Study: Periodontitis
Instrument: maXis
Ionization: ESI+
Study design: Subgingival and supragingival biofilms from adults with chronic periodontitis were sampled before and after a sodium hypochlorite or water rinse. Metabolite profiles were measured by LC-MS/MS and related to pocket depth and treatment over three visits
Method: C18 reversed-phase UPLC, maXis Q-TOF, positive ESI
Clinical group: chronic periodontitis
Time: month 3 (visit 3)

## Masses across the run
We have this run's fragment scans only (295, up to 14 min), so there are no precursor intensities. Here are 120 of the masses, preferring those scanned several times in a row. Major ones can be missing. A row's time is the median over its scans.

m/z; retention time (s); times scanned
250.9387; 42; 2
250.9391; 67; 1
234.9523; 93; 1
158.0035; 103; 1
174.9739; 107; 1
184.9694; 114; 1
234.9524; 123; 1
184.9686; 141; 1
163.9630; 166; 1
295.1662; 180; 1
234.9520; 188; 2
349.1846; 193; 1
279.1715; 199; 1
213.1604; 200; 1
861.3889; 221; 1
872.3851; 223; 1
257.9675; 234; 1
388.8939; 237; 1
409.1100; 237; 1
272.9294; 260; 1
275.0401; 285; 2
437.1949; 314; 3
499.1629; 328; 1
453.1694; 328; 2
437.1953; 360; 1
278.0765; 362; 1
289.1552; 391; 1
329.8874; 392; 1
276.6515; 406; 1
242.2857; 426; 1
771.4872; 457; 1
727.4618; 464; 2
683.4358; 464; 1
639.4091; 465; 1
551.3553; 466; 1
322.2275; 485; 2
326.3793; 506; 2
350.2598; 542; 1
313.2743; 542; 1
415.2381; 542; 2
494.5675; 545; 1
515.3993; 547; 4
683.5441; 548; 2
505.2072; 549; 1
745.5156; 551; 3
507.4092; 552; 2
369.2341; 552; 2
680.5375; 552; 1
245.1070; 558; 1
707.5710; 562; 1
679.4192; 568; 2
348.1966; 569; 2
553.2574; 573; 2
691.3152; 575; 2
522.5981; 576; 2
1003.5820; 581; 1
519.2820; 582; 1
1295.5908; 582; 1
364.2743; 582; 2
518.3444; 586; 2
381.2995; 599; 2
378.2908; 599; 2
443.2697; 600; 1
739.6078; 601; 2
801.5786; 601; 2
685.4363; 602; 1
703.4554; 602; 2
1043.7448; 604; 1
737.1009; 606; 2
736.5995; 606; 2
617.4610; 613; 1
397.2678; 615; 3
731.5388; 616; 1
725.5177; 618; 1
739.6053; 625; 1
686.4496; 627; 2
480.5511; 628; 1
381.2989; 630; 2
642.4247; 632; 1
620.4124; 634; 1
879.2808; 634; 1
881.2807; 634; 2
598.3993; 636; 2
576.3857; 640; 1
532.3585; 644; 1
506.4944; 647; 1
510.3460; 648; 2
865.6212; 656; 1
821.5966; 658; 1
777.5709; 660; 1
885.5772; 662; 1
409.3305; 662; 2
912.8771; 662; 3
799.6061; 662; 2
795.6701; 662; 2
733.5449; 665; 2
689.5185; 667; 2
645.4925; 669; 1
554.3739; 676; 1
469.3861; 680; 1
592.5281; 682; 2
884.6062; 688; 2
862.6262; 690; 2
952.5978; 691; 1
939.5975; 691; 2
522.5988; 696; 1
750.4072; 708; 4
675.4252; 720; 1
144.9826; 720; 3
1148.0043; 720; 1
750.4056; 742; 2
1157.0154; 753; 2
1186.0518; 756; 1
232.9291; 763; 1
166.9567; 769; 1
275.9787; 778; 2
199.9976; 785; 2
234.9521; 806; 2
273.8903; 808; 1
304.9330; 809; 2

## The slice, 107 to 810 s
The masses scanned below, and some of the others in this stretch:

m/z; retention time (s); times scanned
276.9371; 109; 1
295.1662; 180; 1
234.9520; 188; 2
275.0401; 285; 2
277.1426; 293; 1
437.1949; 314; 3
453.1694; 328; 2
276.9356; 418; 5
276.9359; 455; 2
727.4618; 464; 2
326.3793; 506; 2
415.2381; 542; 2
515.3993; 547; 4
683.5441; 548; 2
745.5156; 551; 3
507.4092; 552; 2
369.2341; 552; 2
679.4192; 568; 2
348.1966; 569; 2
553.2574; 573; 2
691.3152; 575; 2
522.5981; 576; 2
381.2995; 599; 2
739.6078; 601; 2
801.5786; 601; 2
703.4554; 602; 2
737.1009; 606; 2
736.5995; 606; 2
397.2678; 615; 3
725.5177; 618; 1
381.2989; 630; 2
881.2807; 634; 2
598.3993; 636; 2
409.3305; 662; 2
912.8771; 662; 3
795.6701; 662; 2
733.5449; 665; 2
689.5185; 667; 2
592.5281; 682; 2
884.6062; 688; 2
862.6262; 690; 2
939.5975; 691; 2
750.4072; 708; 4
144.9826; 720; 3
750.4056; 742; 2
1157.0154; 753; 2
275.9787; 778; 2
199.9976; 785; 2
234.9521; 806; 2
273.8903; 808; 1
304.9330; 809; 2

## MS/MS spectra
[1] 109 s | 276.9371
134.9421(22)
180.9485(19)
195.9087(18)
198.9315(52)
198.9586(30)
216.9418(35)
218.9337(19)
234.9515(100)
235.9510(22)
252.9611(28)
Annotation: Likely inorganic or metal-containing ion. This scan alone may not settle the call.

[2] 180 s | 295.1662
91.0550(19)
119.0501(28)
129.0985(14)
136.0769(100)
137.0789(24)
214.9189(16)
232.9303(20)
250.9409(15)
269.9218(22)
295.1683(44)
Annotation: Best ion formula, uncertain: C15H23N2O4+.

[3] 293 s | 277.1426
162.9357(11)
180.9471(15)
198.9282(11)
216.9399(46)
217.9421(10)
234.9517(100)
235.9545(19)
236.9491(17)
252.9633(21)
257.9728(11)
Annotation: Likely inorganic or metal-containing ion. This scan alone may not settle the call.

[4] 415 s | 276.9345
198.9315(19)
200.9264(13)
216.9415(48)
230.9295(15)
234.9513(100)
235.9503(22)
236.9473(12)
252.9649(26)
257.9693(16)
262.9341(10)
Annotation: Likely inorganic or metal-containing ion.

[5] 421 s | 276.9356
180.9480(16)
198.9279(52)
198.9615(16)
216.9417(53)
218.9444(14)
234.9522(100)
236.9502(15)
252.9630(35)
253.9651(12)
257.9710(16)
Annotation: Likely inorganic or metal-containing ion.

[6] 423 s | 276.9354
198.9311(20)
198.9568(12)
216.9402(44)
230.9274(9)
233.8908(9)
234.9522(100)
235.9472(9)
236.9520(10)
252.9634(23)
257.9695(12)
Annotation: Likely inorganic or metal-containing ion.

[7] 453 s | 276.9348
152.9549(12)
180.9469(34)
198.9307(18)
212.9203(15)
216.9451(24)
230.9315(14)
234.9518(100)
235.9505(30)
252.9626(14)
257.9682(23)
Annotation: Likely inorganic or metal-containing ion.

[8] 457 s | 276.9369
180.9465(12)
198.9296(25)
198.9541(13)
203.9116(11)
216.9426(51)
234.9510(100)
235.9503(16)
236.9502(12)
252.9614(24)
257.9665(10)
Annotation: Likely inorganic or metal-containing ion.

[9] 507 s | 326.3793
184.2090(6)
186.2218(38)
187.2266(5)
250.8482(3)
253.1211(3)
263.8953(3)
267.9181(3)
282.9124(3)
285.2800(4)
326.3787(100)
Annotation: Tentatively Didecyl-dimethylammonium, CCCCCCCCCC[N+](C)(C)CCCCCCCCCC or a related isomer (C22H48N, [M]+).
Assigned peaks:
186.2218 C12H28N+
326.3787 precursor
Candidates for C22H48N [M]+, with the chance of each:
Didecyl-dimethylammonium, CCCCCCCCCC[N+](C)(C)CCCCCCCCCC, p=39%
something else, p=61%

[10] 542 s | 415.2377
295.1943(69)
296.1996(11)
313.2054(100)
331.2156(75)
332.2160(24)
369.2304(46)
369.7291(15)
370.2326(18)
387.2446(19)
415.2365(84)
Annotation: Precursor loses CO to 387.2446, CH2O2 to 369.2304. Tentative formulas, best first: C27H31N2O2+, score 0.65. If right, neutral C27H30N2O2, [M+H]+. Assuming C27H31N2O2+: peaks explained: 387.2446 C26H31N2O+, 369.2304 C26H29N2+, 331.2156 C23H27N2+.

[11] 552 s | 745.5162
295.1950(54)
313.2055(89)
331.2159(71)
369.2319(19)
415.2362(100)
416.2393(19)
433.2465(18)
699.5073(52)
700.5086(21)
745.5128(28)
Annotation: Precursor loses CH2O2 to 699.5073. Tentative formulas, best first: C46H69N2O6+, score 0.13.

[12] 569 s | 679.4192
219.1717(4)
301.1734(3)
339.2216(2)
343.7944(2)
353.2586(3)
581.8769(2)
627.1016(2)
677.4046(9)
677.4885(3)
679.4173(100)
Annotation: Ion formula C39H60NaO8+; adduct and structure open. Another ion of the same compound would help confirm this.

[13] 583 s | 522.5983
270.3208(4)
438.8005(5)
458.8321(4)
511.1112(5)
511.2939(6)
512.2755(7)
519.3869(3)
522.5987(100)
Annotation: Best ion formula, uncertain: C36H76N+. This scan alone may not settle the call.

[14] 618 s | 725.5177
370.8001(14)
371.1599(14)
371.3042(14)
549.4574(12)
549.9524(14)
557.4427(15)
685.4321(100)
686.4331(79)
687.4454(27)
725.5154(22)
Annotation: Best ion formula, uncertain: C38H75N2NaO7P+. Another ion of the same compound would help confirm this. Some main peaks are unassigned, so the spectrum may be mixed.

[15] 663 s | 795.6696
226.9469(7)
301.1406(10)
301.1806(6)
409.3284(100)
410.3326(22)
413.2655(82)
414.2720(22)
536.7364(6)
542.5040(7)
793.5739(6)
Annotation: Best ion formula, uncertain: C46H92NaO8+.

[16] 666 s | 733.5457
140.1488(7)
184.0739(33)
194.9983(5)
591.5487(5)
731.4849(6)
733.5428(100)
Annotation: Best ion formula, uncertain: C39H78N2O8P+.
Assigned peaks:
184.0739 C5H15NO4P+
733.5428 precursor

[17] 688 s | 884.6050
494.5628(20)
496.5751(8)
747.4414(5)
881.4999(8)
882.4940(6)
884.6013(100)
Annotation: Best ion formula, uncertain: C46H87NNaO13+. This scan alone may not settle the call.

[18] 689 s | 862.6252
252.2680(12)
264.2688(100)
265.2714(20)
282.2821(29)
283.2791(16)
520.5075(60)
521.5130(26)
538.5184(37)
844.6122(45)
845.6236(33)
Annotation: Likely formula C46H87NO13 ([M+H]+, ion C46H88NO13+).
Assigned peaks:
252.2680 C17H34N+
264.2688 C18H34N+
282.2821 C18H36NO+
520.5075 C34H66NO2+
538.5184 C34H68NO3+
844.6122 C46H86NO12+ (loss of H2O)

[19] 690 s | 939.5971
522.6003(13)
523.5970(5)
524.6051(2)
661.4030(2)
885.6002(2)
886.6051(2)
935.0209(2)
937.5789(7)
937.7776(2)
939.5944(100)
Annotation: Best ion formula, uncertain: C56H84NaO10+. This scan alone may not settle the call.

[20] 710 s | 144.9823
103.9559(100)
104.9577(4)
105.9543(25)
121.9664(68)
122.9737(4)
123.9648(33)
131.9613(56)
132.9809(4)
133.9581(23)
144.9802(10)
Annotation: Likely inorganic or metal-containing ion.

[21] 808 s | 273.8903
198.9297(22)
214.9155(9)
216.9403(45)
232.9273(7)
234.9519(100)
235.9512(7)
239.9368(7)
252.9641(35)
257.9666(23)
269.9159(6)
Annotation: Likely inorganic or metal-containing ion.

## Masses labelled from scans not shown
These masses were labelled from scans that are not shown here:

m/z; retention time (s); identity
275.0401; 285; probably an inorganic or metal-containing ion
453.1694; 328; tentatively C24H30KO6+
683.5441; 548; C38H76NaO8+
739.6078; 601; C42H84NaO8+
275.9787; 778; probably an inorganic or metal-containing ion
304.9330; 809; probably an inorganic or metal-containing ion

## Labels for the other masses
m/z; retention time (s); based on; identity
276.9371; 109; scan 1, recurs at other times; probably an inorganic or metal-containing ion (perhaps background, or a peak's tail)
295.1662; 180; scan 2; tentatively C15H23N2O4+
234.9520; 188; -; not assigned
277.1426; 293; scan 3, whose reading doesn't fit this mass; not assigned
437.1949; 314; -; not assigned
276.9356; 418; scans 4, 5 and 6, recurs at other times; probably an inorganic or metal-containing ion (perhaps background, or a peak's tail)
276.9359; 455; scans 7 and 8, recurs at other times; probably an inorganic or metal-containing ion (perhaps background, or a peak's tail)
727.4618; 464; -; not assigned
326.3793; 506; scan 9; tentatively Didecyl-dimethylammonium or an isomer, C22H48N [M]+, usually a lab contaminant
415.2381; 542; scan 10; not assigned
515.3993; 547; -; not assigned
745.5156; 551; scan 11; not assigned
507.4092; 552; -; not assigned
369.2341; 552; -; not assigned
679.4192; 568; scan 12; probably C39H60NaO8+
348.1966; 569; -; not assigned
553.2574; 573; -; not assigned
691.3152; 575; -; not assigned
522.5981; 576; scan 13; tentatively C36H76N+
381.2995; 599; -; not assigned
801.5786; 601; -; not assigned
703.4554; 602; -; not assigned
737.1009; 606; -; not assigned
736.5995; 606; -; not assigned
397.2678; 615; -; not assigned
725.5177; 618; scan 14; tentatively C38H75N2NaO7P+ (the spectrum may be mixed)
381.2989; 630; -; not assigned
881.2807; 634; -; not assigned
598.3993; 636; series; probably a PEG-type polymer or detergent, one of a series 44.026 Da apart in neutral mass
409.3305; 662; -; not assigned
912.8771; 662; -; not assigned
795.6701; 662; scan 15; tentatively C46H92NaO8+
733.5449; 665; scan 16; tentatively C39H78N2O8P+
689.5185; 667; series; probably a PEG-type polymer or detergent, one of a series 44.026 Da apart in neutral mass
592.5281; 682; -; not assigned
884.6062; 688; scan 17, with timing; probably [M+Na]+ of the molecule that gives 862.6262 (C46H87NO13)
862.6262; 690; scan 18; probably C46H87NO13 [M+H]+
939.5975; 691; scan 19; tentatively C56H84NaO10+
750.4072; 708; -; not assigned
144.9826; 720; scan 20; probably an inorganic or metal-containing ion
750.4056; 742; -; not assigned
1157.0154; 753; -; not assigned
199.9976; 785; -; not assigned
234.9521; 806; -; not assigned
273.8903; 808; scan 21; probably an inorganic or metal-containing ion

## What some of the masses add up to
- At 690 s, 2 masses probably come from one molecule, C46H87NO13: 862.6262 [M+H]+ and 884.6062 [M+Na]+.